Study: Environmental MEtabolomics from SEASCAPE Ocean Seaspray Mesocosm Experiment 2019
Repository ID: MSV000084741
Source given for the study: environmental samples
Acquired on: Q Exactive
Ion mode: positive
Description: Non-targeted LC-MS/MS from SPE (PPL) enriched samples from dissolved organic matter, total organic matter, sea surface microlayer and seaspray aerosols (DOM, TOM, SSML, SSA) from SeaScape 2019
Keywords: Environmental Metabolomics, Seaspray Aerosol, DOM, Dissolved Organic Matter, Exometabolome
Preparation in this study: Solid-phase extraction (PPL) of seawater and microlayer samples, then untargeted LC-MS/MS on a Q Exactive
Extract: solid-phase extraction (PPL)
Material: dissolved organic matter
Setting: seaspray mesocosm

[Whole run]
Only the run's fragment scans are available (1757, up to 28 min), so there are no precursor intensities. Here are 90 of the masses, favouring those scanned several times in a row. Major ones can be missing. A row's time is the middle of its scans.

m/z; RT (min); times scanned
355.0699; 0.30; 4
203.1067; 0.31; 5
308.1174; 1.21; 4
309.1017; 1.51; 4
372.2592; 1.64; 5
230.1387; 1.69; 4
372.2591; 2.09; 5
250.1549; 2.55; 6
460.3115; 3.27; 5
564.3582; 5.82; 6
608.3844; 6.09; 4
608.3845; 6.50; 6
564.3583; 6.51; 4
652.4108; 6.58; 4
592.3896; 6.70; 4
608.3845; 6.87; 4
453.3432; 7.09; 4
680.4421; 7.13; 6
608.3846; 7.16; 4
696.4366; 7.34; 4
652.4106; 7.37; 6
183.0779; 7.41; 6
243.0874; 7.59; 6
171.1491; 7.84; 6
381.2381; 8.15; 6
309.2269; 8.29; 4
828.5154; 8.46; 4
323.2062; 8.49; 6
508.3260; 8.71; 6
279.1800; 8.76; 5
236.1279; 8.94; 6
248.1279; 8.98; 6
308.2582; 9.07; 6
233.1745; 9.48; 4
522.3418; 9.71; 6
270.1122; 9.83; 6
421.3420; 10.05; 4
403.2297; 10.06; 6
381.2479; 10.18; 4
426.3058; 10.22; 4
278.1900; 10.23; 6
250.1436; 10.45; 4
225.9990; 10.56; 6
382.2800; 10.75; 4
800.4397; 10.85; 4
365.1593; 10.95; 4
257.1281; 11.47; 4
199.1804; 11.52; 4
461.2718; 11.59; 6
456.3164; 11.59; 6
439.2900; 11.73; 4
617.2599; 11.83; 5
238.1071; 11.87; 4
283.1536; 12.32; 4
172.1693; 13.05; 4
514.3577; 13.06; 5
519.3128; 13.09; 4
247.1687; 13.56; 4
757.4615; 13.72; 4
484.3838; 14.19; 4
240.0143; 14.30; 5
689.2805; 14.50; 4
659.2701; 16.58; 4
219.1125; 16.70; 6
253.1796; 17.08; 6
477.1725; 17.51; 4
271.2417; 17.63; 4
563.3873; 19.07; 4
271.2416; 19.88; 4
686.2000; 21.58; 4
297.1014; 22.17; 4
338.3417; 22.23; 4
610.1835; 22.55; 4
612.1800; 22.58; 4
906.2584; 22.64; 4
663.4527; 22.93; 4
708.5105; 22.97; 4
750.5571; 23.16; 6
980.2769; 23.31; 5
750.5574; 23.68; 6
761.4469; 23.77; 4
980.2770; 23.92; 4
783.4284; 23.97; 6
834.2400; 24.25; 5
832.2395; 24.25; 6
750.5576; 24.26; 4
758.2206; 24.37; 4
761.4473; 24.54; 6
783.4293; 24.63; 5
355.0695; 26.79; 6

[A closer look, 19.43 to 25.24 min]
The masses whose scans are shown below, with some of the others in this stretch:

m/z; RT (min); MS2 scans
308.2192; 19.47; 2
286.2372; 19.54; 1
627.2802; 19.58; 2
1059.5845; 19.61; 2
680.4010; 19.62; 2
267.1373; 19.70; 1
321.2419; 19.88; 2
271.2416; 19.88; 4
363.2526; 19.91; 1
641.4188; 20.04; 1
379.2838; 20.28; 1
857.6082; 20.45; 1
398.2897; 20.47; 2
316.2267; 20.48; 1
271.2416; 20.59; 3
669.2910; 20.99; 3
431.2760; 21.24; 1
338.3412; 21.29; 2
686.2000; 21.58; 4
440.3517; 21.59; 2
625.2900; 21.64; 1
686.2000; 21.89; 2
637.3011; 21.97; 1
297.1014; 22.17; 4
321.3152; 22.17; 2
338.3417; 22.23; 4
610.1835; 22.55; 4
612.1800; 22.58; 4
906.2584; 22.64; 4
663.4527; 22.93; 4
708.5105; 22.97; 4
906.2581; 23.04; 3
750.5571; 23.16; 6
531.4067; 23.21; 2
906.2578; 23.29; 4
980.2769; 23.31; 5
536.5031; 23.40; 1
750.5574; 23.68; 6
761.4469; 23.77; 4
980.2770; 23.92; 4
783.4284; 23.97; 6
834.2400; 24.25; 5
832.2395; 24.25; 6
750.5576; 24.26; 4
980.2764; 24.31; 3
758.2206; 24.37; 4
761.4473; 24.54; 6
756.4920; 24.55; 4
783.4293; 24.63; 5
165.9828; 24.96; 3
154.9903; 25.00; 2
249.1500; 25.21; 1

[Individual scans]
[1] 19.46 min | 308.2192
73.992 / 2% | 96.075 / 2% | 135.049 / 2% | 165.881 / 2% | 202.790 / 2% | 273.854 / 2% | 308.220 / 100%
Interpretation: Best ion formula, uncertain: C16H31NNaO3+. Another ion of the same compound would help confirm this.

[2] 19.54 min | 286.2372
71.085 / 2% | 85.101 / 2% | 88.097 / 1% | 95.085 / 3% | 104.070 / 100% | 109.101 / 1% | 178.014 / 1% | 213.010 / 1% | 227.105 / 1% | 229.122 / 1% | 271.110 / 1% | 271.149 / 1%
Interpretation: Composition C16H32NO3+; not identified further. Estimated probability 1.00.
Peak formulas, by exact mass: 104.070 C4H10NO2+

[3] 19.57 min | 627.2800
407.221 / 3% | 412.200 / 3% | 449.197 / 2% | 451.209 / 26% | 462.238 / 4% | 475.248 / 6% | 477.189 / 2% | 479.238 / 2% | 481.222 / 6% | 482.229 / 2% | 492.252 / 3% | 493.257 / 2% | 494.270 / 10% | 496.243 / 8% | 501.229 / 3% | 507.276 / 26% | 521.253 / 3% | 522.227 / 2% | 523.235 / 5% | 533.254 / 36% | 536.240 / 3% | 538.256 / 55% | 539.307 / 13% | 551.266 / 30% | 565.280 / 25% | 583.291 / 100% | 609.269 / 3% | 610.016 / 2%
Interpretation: C35H39N4O7+; most likely C35H38N4O7 as [M+H]+. No structure assigned. Estimated probability 0.70.
Peak formulas, by exact mass: 475.248 C31H31N4O+; 481.222 C29H29N4O3+; 496.243 C27H34N3O6+; 507.276 C34H37NO3+•; 533.254 C33H33N4O3+ (C2H6O4 lost); 538.256 C32H34N4O4+•; 565.280 C34H37N4O4+ (CH2O3 lost); 583.291 C34H39N4O5+ (CO2 lost)

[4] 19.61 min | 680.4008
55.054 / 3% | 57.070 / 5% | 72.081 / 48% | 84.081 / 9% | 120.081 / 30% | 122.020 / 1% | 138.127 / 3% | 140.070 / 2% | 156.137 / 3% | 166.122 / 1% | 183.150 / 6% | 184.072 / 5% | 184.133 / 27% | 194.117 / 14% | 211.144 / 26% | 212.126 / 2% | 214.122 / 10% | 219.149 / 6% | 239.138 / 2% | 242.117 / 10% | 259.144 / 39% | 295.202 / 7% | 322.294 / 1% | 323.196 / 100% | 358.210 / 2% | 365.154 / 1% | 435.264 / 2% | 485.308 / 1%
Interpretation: By mass alone: 120.081 C8H10N+, 84.081 C5H10N+, 72.081 C4H10N+. Formula: undetermined. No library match.

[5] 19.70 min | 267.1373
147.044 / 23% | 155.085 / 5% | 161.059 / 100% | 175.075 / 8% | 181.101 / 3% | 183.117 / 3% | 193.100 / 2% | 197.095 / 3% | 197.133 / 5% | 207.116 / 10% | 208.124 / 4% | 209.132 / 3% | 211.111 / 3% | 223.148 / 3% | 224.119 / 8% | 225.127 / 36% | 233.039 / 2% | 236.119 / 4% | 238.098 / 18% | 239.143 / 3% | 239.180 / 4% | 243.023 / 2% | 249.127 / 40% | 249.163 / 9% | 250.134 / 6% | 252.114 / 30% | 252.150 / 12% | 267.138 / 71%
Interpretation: Composition C18H19O2+; not identified further. Estimated probability 0.98.
Peak formulas, by exact mass: 147.044 C9H7O2+; 155.085 C12H11+; 161.059 C10H9O2+; 175.075 C11H11O2+ (C7H8 lost); 197.133 C15H17+ (C3H2O2 lost); 207.116 C16H15+ (C2H4O2 lost); 225.127 C16H17O+ (C2H2O lost); 238.098 C16H14O2+•; 249.127 C18H17O+ (H2O lost); 252.114 C17H16O2+•; 267.138 precursor

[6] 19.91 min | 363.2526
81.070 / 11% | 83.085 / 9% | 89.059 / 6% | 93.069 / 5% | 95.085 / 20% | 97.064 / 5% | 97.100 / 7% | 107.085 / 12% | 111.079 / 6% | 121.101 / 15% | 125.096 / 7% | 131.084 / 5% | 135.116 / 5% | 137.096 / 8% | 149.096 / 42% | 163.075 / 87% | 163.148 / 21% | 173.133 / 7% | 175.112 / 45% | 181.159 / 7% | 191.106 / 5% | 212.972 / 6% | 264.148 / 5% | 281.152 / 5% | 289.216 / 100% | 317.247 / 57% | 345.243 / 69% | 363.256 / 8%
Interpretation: Composition C22H35O4+; not identified further. Estimated probability 0.99.
Peak formulas, by exact mass: 81.070 C6H9+; 83.085 C6H11+; 93.069 C7H9+; 95.085 C7H11+; 97.064 C6H9O+; 97.100 C7H13+; 107.085 C8H11+; 111.079 C7H11O+; 121.101 C9H13+; 125.096 C8H13O+; 135.116 C10H15+; 137.096 C9H13O+; 149.096 C10H13O+; 163.075 C10H11O2+; 163.148 C12H19+; 173.133 C13H17+; 175.112 C12H15O+; 181.159 C12H21O+; 191.106 C12H15O2+; 289.216 C19H29O2+ (C3H6O2 lost); 317.247 C21H33O2+ (CH2O2 lost); 345.243 C22H33O3+ (H2O lost); 363.256 precursor

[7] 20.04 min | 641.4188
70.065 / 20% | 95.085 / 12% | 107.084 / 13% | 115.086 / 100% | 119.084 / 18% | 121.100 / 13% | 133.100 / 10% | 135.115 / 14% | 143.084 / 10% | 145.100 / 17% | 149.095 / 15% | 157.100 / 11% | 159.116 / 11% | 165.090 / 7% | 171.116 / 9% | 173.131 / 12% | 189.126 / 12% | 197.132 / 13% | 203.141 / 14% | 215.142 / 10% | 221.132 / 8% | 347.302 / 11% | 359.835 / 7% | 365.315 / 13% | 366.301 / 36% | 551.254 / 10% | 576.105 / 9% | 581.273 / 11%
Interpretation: By mass alone: 171.116 C13H15+, 115.086 C5H11N2O+, 70.065 C4H8N+. Formula: undetermined. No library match.

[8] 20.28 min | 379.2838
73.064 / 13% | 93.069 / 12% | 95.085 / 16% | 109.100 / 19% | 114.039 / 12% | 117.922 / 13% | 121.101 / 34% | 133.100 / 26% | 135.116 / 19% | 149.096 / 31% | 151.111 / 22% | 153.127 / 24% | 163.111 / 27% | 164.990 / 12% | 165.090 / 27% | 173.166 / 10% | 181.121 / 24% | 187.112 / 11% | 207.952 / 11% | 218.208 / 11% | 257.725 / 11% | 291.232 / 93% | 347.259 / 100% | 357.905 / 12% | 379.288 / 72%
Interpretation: By mass alone: 153.127 C10H17O+, 151.111 C10H15O+, 149.096 C10H13O+, 135.116 C10H15+, 121.101 C9H13+, 109.100 C8H13+, 95.085 C7H11+, 73.064 C4H9O+. Formula: undetermined. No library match.

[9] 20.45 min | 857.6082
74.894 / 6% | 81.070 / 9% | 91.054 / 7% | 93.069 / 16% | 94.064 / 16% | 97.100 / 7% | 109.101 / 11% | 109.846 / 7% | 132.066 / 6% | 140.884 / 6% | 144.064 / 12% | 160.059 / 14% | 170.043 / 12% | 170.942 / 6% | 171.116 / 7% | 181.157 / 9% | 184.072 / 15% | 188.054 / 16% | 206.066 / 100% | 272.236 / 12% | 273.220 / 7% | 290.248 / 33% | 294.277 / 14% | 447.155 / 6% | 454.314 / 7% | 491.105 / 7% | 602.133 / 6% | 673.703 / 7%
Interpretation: Best ion formula, uncertain: C54H82NO7+.

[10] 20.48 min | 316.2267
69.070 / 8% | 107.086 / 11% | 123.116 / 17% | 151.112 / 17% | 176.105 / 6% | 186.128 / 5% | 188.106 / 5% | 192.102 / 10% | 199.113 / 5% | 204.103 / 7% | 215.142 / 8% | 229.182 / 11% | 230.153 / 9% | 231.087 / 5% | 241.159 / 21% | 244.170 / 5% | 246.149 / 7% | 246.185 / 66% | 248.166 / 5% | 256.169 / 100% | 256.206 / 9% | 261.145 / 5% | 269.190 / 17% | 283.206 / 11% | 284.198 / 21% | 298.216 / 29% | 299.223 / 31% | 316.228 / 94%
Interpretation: C20H30NO2+; most likely C20H29NO2 as [M+H]+. No structure assigned. Estimated probability 0.84.
Peak formulas, by exact mass: 69.070 C5H9+; 107.086 C8H11+; 123.116 C9H15+; 151.112 C10H15O+; 186.128 C13H16N+; 188.106 C12H14NO+; 192.102 C11H14NO2+; 215.142 C15H19O+; 229.182 C16H23N+•; 230.153 C15H20NO+ (C5H10O lost); 246.149 C15H20NO2+ (C5H10 lost); 246.185 C16H24NO+ (C4H6O lost); 256.169 C17H22NO+ (C3H8O lost); 298.216 C20H28NO+ (H2O lost); 299.223 C20H29NO+•; 316.228 precursor
Chance of each structure for C20H29NO2 [M+H]+: CC(C)c1ccc2c(c1[N+](=O)[O-])CCC1C(C)(C)CCCC21C 13%; CC(C)c1cc2c(cc1O)C1(C)CCCC(C)(C)C1CC2=NO (in silico) 7%; CC1=C(CCc2ccoc2)C2(C)CCCC(C)(C)C2CC1=NO 6%; none of these 74%

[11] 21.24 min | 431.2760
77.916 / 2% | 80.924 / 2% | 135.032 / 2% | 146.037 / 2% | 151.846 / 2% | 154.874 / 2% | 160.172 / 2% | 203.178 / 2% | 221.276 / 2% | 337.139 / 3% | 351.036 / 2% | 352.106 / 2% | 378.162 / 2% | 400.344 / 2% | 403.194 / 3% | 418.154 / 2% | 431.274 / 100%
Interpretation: Best ion formula, uncertain: C24H40NaO5+. Another ion of the same compound would help confirm this.

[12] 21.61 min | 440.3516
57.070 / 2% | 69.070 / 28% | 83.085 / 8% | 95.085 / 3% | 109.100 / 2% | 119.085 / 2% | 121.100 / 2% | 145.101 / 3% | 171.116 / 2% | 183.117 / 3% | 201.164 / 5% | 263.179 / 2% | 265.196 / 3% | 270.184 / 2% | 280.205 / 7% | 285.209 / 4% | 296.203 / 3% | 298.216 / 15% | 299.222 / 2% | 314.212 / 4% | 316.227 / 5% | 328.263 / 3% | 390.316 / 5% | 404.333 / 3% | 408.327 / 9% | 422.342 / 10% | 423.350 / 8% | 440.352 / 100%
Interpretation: Composition C29H46NO2+; not identified further. Estimated probability 0.93.
Peak formulas, by exact mass: 57.070 C4H9+; 69.070 C5H9+; 83.085 C6H11+; 95.085 C7H11+; 109.100 C8H13+; 119.085 C9H11+; 121.100 C9H13+; 145.101 C11H13+; 171.116 C13H15+; 183.117 C14H15+; 201.164 C15H21+; 280.205 C20H26N+; 285.209 C19H27NO+•; 298.216 C20H28NO+; 316.227 C20H30NO2+; 328.263 C22H34NO+; 422.342 C29H44NO+ (H2O lost); 440.352 precursor

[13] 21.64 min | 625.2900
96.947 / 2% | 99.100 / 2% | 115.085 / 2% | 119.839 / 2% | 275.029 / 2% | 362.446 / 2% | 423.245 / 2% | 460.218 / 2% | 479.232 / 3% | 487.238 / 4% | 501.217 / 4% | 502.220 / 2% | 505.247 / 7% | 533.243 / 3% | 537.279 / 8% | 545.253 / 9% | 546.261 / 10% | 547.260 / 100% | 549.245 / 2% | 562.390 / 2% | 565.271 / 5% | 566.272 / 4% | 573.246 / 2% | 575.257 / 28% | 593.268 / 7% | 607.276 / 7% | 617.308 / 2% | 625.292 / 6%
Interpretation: Formula only (level 4): C28H39F3N8O3S, [M+H]+.
Peak formulas, by exact mass: 537.279 C26H36F3N6O3+ (C2H4N2S lost); 546.261 C27H35F3N7S+ (CH5NO3 lost); 547.260 C25H36FN8O3S+ (C3H4F2 lost); 566.272 C26H38F2N7O3S+ (C2H2FN lost); 607.276 C28H38F3N8O2S+ (H2O lost); 625.292 precursor

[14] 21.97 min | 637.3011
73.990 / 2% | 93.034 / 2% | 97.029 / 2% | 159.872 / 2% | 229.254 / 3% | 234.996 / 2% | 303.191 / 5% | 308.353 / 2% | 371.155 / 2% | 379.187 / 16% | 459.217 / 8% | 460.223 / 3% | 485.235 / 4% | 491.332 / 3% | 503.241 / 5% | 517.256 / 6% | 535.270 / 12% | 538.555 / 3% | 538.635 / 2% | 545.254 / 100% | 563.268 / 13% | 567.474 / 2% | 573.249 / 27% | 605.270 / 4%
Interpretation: C37H41N4O6+; most likely C37H40N4O6 as [M+H]+. No structure assigned. Estimated probability 0.96. Class: Tetrapyrroles and derivatives.
Peak formulas, by exact mass: 303.191 C14H27N2O5+; 379.187 C22H25N3O3+•; 503.241 C31H35O6+; 535.270 C33H35N4O3+; 545.254 C34H33N4O3+ (C3H8O3 lost); 573.249 C35H33N4O4+
Chance of each structure for C37H40N4O6 [M+H]+: C=Cc1c(C)c2cc3nc(c(CC(=O)OC)c4[nH]c(cc5nc(cc1[nH]2)C(C)=C5CC)c(C)c4C(=O)OC)C(CCC(=O)OC)=C3C (in silico) 8%; C=Cc1cc2cc3[nH]c(cc4nc(cc5nc(cc1[nH]2)C(C)=C5CCC(=O)OC)C(CCC(=O)OC)=C4C)c(C)c3CCC(=O)OC 3%; none of these 89%

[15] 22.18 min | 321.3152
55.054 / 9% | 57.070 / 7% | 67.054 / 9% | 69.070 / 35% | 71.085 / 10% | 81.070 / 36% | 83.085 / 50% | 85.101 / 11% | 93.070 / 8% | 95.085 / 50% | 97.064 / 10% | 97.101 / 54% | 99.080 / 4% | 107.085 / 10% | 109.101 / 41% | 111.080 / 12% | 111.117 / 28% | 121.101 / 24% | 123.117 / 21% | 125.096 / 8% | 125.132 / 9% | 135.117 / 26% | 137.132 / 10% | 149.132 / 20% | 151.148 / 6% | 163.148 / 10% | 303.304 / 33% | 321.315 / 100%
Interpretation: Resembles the [M+H-H2O]+ spectrum of FA 16:1 (m/z 237.2213); the precursor differs by +C6H12. That gives C22H41O+. Most simply C6H12 more (longer chain), position undetermined.
Peak formulas, by exact mass: 55.054 C4H7+; 57.070 C4H9+; 67.054 C5H7+; 69.070 C5H9+; 71.085 C5H11+; 81.070 C6H9+; 83.085 C6H11+; 85.101 C6H13+; 93.070 C7H9+; 95.085 C7H11+; 97.064 C6H9O+; 97.101 C7H13+; 99.080 C6H11O+; 107.085 C8H11+; 109.101 C8H13+; 111.080 C7H11O+; 111.117 C8H15+; 121.101 C9H13+; 123.117 C9H15+; 125.096 C8H13O+; 125.132 C9H17+; 135.117 C10H15+; 137.132 C10H17+; 149.132 C11H17+; 151.148 C11H19+; 163.148 C12H19+; 303.304 C22H39+ (H2O lost); 321.315 precursor

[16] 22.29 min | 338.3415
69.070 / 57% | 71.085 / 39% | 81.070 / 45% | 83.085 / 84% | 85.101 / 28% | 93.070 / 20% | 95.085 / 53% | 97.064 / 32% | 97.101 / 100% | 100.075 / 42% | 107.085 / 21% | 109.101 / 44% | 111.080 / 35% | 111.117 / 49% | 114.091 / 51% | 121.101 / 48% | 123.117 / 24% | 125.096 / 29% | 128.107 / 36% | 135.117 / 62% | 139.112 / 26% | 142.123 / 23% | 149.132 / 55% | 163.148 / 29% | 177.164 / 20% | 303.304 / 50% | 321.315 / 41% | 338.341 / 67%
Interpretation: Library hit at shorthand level: FA 22:1 amide | C22H43NO | [M+H]+. (fatty acid amide).
Peak formulas, by exact mass: 69.070 C5H9+; 71.085 C5H11+; 81.070 C6H9+; 83.085 C6H11+; 85.101 C6H13+; 93.070 C7H9+; 95.085 C7H11+; 97.064 C6H9O+; 97.101 C7H13+; 100.075 C5H10NO+; 107.085 C8H11+; 109.101 C8H13+; 111.080 C7H11O+; 111.117 C8H15+; 114.091 C6H12NO+; 121.101 C9H13+; 123.117 C9H15+; 125.096 C8H13O+; 128.107 C7H14NO+; 135.117 C10H15+; 139.112 C9H15O+; 142.123 C8H16NO+; 149.132 C11H17+; 163.148 C12H19+; 177.164 C13H21+; 303.304 C22H39+ (H2O + NH3 lost); 321.315 C22H41O+ (NH3 lost); 338.341 precursor

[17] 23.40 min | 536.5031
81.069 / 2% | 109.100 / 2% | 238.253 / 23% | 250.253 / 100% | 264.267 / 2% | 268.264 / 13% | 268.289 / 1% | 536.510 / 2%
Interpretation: C34H66NO3+; most likely C34H67NO4 as [M+H-H2O]+. No structure assigned. Estimated probability 0.95. Class: Sphingolipids.
Peak formulas, by exact mass: 238.253 C16H32N+; 250.253 C17H32N+; 268.264 C17H34NO+

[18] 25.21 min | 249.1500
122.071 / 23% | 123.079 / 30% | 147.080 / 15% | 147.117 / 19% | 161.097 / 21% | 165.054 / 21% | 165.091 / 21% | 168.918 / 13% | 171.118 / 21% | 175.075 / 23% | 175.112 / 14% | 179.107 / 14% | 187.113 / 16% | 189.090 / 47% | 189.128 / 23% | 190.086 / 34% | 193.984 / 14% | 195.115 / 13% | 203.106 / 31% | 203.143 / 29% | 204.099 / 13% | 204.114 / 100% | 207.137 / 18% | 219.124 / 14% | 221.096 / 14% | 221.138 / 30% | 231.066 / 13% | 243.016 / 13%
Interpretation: Losses from the precursor: C2H4O2 to 189.128. By mass alone: 147.117 C11H15+. Formula: undetermined. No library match.

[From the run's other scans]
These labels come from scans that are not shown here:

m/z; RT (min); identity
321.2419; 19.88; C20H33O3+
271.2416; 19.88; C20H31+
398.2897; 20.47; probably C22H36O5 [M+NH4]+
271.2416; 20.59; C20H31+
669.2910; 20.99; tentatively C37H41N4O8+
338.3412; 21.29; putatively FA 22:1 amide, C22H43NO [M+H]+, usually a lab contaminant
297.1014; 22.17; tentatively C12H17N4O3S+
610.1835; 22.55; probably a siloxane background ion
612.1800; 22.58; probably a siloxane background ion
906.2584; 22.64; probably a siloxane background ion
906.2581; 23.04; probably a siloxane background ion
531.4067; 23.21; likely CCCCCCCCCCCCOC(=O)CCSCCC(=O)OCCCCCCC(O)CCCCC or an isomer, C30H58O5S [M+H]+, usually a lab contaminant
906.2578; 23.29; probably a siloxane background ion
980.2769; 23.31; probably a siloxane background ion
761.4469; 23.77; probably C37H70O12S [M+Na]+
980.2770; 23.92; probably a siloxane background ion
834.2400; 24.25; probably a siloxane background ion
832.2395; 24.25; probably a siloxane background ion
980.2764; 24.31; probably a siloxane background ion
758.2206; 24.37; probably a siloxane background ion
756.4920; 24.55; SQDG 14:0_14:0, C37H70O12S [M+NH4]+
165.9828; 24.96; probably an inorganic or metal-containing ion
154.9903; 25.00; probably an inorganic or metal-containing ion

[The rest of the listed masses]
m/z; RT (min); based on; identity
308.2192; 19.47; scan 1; tentatively C16H31NNaO3+
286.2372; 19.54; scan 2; C16H32NO3+
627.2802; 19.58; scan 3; probably C35H38N4O7 [M+H]+
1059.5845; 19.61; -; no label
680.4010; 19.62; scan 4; no label
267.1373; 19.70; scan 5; C18H19O2+
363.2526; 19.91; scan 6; C22H35O4+
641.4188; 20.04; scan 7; no label
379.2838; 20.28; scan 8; no label
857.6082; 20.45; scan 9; perhaps an isotope peak of C54H82NO7+
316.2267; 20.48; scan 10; probably C20H29NO2 [M+H]+
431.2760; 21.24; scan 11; tentatively C24H40NaO5+
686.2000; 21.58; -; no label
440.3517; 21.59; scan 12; C29H46NO2+
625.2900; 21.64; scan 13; probably C28H39F3N8O3S [M+H]+
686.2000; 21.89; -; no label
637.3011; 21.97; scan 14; probably C37H40N4O6 [M+H]+
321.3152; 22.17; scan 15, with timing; probably [M+H-NH3]+ of the molecule that gives 338.3417 (putatively FA 22:1 amide), usually a lab contaminant
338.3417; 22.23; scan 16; putatively FA 22:1 amide, C22H43NO [M+H]+, usually a lab contaminant
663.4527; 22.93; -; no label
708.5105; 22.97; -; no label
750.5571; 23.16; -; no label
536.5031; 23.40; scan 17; probably C34H67NO4 [M+H-H2O]+
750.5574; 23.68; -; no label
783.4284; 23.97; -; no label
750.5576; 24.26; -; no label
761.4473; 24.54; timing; probably [M+Na]+ of the molecule that gives 756.4920 (SQDG 14:0_14:0)
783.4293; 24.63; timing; probably [M+2Na-H]+ of the molecule that gives 756.4920 (SQDG 14:0_14:0)
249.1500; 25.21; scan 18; no label

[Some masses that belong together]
- At 22.23 min, 2 masses probably come from one molecule, putatively FA 22:1 amide (C22H43NO), usually a lab contaminant: 338.3417 [M+H]+ and 321.3152 [M+H-NH3]+.
- At 24.55 min, 3 masses probably come from one molecule, SQDG 14:0_14:0 (C37H70O12S): 756.4920 [M+NH4]+, 761.4473 [M+Na]+ and 783.4293 [M+2Na-H]+.